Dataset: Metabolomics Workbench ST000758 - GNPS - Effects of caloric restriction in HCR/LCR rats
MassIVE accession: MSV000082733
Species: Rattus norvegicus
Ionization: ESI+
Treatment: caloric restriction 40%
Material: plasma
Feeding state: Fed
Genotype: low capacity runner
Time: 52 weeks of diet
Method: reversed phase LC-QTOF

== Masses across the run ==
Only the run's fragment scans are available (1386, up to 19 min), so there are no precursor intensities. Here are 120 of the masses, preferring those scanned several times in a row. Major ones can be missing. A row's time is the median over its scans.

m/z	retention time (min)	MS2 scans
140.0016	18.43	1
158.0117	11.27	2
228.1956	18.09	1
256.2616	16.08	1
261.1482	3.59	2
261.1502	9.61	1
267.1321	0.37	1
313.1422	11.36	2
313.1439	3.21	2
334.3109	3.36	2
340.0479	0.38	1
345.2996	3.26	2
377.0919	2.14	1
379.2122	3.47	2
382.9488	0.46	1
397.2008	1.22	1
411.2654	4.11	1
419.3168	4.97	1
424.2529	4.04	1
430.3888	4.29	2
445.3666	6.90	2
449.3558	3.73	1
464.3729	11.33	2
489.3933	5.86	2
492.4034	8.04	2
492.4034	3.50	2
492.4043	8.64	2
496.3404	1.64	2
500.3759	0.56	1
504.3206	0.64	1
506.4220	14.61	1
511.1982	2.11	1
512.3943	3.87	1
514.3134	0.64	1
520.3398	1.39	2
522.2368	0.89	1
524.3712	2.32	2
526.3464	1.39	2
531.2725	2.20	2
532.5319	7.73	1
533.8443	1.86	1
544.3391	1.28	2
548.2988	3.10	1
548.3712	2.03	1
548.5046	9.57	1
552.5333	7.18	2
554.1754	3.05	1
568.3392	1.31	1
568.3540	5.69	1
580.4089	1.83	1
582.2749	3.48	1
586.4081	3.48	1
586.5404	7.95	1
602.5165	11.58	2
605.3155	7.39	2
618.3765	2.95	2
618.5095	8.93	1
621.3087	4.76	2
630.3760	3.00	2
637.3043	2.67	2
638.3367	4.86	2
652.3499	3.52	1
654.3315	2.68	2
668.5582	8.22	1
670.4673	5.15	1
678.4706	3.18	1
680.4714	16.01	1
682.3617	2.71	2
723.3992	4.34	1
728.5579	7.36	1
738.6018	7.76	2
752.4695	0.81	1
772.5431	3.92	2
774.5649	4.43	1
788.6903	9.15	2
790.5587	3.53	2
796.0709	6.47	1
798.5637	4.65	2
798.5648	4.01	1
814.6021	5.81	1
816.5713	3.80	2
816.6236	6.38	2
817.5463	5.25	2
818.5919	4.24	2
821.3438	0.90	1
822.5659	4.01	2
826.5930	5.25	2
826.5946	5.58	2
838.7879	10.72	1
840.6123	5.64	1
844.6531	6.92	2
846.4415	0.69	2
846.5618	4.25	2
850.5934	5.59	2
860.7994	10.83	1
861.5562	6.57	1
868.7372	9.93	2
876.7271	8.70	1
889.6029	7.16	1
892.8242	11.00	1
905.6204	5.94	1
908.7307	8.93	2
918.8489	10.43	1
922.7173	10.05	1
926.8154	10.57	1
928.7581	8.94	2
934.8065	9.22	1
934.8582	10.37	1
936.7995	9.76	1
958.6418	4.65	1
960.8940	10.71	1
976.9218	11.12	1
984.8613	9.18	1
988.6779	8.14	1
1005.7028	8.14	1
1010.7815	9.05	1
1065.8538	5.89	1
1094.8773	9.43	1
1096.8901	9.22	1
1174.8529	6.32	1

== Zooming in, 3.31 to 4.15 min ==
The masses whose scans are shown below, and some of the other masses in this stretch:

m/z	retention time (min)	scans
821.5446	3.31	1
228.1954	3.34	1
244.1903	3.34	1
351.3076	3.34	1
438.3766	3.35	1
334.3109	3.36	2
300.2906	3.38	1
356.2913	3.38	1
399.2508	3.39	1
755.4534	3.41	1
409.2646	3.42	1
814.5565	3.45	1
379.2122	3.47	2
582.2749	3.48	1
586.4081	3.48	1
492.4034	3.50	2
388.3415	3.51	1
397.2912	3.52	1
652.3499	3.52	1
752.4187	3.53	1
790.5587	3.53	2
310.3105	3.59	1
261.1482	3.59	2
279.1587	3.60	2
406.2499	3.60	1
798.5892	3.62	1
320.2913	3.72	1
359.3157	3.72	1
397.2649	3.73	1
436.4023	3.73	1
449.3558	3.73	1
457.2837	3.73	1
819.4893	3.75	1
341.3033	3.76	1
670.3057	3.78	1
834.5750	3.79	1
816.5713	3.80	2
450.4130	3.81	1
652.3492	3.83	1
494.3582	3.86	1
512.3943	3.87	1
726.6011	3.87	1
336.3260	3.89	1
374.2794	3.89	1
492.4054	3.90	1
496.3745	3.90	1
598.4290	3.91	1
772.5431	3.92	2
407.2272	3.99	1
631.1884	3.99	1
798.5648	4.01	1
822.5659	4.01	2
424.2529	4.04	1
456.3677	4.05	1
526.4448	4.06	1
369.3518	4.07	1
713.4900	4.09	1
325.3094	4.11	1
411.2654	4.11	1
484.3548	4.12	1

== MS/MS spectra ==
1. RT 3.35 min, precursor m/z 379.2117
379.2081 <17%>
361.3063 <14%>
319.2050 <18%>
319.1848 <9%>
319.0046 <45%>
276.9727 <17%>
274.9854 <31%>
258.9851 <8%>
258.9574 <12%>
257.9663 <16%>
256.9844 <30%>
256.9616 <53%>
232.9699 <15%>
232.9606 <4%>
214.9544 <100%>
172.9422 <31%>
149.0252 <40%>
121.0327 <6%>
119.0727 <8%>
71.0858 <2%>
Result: Best ion formula, uncertain: C21H31O6+. A better scan would help confirm this. Some main peaks are unassigned, so the spectrum may be mixed.

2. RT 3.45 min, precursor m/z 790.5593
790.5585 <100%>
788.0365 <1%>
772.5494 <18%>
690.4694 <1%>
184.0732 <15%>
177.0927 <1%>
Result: Best ion formula, uncertain: C42H81NO10P+. A better scan would help confirm this.
Assigned peaks: 177.0927: C11H13O2+ | 184.0732: C5H15NO4P+ | 772.5494: C42H79NO9P+ loss of H2O | 790.5585: C42H81NO10P+ (precursor)

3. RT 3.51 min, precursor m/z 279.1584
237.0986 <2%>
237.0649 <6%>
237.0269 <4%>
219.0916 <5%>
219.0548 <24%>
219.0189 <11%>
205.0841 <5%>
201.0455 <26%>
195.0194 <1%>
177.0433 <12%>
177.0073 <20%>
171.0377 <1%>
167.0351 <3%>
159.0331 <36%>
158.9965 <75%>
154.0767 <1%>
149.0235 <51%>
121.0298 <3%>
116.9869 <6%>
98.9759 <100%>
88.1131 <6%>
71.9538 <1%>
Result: Reads as calcium adduct ion (CaC10H27N2O4+).

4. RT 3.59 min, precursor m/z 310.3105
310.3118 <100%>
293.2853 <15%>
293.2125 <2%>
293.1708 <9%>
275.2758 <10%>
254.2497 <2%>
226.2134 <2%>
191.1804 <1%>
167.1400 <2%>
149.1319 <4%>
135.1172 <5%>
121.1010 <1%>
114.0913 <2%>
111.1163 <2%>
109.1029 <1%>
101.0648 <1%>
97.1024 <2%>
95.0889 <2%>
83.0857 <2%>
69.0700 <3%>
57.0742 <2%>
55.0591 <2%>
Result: The ion is C20H40NO+.
Assigned peaks: 69.0700: C5H9+ | 83.0857: C6H11+ | 97.1024: C7H13+ | 111.1163: C8H15+ | 114.0913: C6H12NO+ | 121.1010: C9H13+ | 135.1172: C10H15+ | 149.1319: C11H17+ | 254.2497: C16H32NO+ loss of C4H8 | 275.2758: C20H35+ loss of H2O + NH3 | 293.2853: C20H37O+ loss of NH3 | 310.3118: C20H40NO+ (precursor)

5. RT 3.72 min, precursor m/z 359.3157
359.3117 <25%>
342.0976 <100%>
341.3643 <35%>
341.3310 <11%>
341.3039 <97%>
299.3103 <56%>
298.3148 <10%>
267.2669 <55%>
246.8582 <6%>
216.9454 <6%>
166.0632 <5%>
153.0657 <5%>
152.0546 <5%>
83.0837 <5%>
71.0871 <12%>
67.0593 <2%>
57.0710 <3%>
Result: The ion is C21H43O4+. A better scan would help confirm this.

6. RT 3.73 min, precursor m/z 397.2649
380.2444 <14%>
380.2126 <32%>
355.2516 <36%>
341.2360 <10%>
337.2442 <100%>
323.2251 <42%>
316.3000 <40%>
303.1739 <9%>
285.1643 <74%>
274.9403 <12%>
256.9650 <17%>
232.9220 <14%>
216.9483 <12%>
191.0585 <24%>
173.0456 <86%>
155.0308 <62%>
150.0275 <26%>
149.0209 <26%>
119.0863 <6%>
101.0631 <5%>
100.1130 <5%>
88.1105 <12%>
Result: Losses from the precursor: C2H4O2 to 337.2442. Fragments with one fitting formula: 119.0863 C9H11+.

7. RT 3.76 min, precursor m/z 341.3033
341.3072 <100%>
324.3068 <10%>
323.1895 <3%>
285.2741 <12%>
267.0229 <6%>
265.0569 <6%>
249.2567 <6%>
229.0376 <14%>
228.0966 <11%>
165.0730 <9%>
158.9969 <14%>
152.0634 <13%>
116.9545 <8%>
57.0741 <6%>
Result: Best ion formula, uncertain: C21H41O3+. A better scan would help confirm this.

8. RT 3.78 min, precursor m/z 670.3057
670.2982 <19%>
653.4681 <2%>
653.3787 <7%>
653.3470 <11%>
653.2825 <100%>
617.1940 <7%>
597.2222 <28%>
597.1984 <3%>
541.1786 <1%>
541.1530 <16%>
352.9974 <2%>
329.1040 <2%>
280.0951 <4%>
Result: Losses from the precursor: NH3 to 653.2825.

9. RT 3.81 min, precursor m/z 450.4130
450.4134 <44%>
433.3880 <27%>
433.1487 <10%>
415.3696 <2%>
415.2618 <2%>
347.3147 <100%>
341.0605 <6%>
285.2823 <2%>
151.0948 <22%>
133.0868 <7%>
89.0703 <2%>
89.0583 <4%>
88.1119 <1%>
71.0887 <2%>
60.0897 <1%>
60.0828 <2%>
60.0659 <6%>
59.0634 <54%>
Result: Best ion formula, uncertain: C25H56NO5+.
Assigned peaks: 347.3147: C20H43O4+ | 433.3880: C25H53O5+ loss of NH3 | 450.4134: C25H56NO5+ (precursor)

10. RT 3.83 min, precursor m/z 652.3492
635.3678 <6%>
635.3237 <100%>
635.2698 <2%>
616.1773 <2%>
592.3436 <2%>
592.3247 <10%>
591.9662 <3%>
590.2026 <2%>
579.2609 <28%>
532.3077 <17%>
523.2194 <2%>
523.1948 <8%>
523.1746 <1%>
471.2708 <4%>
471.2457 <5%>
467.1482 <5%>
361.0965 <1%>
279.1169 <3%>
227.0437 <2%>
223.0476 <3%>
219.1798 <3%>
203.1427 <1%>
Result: Best ion formula, uncertain: C34H56NO7P2+.

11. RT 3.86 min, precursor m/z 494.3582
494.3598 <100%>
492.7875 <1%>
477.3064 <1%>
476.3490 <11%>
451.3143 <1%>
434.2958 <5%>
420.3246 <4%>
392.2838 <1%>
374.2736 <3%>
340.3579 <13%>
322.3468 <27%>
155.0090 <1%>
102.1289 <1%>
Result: Probably LPE O-20:1, C25H52NO6P, as [M+H]+.
Assigned peaks: 322.3468: C22H44N+ | 340.3579: C22H46NO+ | 420.3246: C22H47NO4P+ loss of C3H6O2 | 476.3490: C25H51NO5P+ loss of H2O | 494.3598: C25H53NO6P+ (precursor)

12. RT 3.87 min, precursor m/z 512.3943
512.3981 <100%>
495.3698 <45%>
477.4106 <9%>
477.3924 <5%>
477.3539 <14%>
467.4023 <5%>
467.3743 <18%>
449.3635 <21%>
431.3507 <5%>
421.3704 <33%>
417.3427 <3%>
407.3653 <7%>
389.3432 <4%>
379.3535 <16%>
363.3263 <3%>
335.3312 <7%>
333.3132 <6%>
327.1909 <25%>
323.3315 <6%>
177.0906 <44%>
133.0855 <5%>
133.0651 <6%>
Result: Best ion formula, uncertain: C29H54NO6+.
Assigned peaks: 133.0651: C9H9O+ | 177.0906: C11H13O2+ | 323.3315: C22H43O+ | 335.3312: C23H43O+ | 363.3263: C24H43O2+ | 389.3432: C26H45O2+ | 421.3704: C27H49O3+ loss of C2H5NO3 | 431.3507: C28H47O3+ | 449.3635: C28H49O4+ loss of CH5NO2 | 467.3743: C28H51O5+ loss of CH3NO | 495.3698: C29H51O6+ loss of NH3 | 512.3981: C29H54NO6+ (precursor)

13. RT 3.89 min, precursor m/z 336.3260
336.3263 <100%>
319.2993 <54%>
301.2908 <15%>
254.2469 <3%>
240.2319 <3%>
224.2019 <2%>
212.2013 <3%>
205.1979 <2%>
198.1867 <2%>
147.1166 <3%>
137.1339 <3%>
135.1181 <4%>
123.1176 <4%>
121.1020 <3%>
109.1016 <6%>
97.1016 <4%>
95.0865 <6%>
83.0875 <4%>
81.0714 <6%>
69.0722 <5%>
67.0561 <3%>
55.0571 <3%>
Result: The ion is C22H42NO+.
Assigned peaks: 95.0865: C7H11+ | 97.1016: C7H13+ | 109.1016: C8H13+ | 121.1020: C9H13+ | 123.1176: C9H15+ | 135.1181: C10H15+ | 137.1339: C10H17+ | 147.1166: C11H15+ | 198.1867: C12H24NO+ | 212.2013: C13H26NO+ | 224.2019: C14H26NO+ | 240.2319: C15H30NO+ loss of C7H12 | 301.2908: C22H37+ loss of H2O + NH3 | 319.2993: C22H39O+ loss of NH3 | 336.3263: C22H42NO+ (precursor)

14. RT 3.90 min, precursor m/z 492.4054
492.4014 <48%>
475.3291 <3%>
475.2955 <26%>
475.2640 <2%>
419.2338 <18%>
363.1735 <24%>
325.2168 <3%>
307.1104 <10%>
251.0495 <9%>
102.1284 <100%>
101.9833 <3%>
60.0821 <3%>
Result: Formula candidates: C30H54NO4+ 0.22. Fragments with one fitting formula: 102.1284 C6H16N+.

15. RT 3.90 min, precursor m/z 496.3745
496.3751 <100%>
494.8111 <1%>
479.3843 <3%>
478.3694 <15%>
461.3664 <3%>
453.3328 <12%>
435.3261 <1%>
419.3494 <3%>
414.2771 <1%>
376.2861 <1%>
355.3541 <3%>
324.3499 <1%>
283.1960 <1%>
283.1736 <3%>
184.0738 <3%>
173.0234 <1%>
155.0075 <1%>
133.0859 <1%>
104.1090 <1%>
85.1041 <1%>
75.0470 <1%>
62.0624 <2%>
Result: Best ion formula, uncertain: C25H55NO6P+. A better scan would help confirm this.
Assigned peaks: 184.0738: C5H15NO4P+ | 435.3261: C23H48O5P+ loss of C2H7NO | 453.3328: C23H50O6P+ loss of C2H5N | 478.3694: C25H53NO5P+ loss of H2O | 496.3751: C25H55NO6P+ (precursor)

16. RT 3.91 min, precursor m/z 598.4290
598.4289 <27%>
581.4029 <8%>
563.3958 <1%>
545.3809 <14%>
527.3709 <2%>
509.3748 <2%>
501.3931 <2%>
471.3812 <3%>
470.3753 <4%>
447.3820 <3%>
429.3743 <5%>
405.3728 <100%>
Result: C33H60NO8+; most likely C33H56O8 as [M+NH4]+. No structure assigned.
Chance of each structure for C33H56O8 [M+NH4]+: CCCCCCCCCCCCCCCCCCCCCc1cc(O)cc(OC2OC(C(=O)O)C(O)C(O)C2O)c1 (in silico) (21%) | not listed (79%)
Assigned peaks: 405.3728: C27H49O2+ | 429.3743: C29H49O2+ | 581.4029: C33H57O8+ loss of NH3 | 598.4289: C33H60NO8+ (precursor)

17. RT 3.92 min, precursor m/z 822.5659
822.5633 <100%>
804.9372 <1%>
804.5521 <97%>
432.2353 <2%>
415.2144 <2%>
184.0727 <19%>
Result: Probably PC 38:6;O, C46H80NO9P, as [M+H]+.
Assigned peaks: 184.0727: C5H15NO4P+ | 804.5521: C46H79NO8P+ loss of H2O | 822.5633: C46H81NO9P+ (precursor)

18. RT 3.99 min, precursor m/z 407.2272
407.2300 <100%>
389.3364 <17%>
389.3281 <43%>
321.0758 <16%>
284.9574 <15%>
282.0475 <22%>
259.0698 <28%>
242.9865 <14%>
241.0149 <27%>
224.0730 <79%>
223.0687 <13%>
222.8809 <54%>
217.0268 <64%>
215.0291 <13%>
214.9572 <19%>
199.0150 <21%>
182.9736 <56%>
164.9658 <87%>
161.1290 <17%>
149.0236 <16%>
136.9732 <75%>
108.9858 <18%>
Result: Best ion formula, uncertain: C20H39O4S2+.

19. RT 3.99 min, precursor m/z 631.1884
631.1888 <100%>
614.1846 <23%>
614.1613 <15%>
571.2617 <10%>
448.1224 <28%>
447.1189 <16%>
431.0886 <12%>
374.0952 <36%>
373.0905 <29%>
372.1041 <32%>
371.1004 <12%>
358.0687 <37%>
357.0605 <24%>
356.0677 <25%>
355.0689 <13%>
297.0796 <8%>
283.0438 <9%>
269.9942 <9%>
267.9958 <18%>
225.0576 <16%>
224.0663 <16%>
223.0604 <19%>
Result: Formula candidates: C29H35N4O8S2+ 0.18.

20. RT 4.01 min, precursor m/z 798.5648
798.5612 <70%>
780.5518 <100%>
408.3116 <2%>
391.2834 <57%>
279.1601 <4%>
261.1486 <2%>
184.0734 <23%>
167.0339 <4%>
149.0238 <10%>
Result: C44H81NO9P+; most likely C44H80NO9P as [M+H]+. No structure assigned. Likely class: Glycerophospholipids.
Assigned peaks: 149.0238: C8H5O3+ | 184.0734: C5H15NO4P+ | 279.1601: C16H23O4+ | 391.2834: C24H39O4+ | 780.5518: C44H79NO8P+ loss of H2O | 798.5612: C44H81NO9P+ (precursor)

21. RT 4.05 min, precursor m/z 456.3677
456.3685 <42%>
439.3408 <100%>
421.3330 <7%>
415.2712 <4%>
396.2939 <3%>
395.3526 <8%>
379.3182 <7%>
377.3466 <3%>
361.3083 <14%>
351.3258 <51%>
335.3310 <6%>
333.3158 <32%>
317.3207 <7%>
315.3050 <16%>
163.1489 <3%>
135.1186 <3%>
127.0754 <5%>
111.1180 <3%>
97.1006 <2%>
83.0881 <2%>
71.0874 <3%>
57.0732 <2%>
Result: C26H50NO5+; most likely C26H46O5 as [M+NH4]+. No structure assigned. Likely class: Fatty Acyls.
Chance of each structure for C26H46O5 [M+NH4]+: CCCCCCCCCCCCCCCCCC=C1CC(CO)(COC(C)=O)OC1=O (46%) | not listed (54%)
Assigned peaks: 127.0754: C7H11O2+ | 315.3050: C23H39+ | 317.3207: C23H41+ | 333.3158: C23H41O+ | 335.3310: C23H43O+ | 351.3258: C23H43O2+ | 395.3526: C25H47O3+ loss of CH3NO2 | 421.3330: C26H45O4+ loss of H2O + NH3 | 439.3408: C26H47O5+ loss of NH3 | 456.3685: C26H50NO5+ (precursor)

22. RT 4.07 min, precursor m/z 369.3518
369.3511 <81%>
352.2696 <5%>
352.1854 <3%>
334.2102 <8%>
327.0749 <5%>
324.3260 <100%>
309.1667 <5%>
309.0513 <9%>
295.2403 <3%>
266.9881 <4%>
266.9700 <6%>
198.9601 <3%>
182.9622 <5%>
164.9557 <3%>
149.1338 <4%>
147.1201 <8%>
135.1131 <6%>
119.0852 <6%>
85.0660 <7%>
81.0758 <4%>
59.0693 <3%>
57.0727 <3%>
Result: The ion is C27H45+. A better scan would help confirm this.

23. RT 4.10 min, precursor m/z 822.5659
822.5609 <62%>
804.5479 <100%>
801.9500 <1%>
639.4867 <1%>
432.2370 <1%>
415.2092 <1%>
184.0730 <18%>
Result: Best ion formula, uncertain: C46H81NO9P+. A better scan would help confirm this.

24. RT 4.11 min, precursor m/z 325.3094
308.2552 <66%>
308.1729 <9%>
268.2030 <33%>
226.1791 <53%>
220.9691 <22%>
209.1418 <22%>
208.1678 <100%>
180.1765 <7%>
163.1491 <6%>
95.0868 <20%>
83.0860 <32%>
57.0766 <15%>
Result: Fragments with one fitting formula: 95.0868 C7H11+, 83.0860 C6H11+.

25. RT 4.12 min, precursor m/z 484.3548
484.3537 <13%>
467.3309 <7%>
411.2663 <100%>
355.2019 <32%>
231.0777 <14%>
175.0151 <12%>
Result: Formula candidates: C29H46N3O3+ 0.33.

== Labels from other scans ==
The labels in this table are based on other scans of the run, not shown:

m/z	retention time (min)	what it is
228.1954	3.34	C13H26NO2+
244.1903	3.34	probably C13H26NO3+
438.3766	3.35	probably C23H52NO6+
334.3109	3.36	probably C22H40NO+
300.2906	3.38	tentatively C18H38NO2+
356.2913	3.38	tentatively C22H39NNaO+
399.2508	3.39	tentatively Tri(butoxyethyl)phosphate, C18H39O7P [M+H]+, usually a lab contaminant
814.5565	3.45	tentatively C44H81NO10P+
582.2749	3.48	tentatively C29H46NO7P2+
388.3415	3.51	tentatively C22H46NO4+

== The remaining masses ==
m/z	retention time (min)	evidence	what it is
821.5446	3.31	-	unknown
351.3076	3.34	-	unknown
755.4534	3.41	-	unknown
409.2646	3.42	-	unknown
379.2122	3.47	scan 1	tentatively C21H31O6+ (the spectrum may be mixed)
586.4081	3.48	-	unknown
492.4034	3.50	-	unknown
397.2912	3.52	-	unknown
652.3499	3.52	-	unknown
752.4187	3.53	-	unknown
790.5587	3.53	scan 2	tentatively C42H81NO10P+
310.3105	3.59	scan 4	C20H40NO+
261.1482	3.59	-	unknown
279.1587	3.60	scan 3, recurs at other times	probably a calcium adduct ion (perhaps background, or a peak's tail)
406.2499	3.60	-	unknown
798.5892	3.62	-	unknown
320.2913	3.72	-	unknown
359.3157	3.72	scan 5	probably C21H43O4+
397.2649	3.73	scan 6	unknown
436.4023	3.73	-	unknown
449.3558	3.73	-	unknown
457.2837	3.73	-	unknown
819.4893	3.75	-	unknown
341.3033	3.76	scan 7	tentatively C21H41O3+
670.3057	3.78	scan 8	unknown
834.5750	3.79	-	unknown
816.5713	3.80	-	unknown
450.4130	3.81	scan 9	tentatively C25H56NO5+
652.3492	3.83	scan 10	tentatively C34H56NO7P2+
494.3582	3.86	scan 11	likely LPE O-20:1, C25H52NO6P [M+H]+
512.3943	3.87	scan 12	tentatively C29H54NO6+
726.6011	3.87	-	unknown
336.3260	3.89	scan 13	C22H42NO+
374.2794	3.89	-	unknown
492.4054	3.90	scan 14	unknown
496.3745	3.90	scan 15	tentatively C25H55NO6P+
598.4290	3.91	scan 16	probably C33H56O8 [M+NH4]+
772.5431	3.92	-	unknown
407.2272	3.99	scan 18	tentatively C20H39O4S2+
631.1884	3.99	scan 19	unknown
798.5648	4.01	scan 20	probably C44H80NO9P [M+H]+
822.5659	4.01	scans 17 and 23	likely PC 38:6;O, C46H80NO9P [M+H]+
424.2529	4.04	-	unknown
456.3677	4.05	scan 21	probably C26H46O5 [M+NH4]+
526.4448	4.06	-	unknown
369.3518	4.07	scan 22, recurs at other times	probably C27H45+ (perhaps background, or a peak's tail)
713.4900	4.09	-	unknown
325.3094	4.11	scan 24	unknown
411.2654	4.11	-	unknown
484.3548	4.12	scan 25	unknown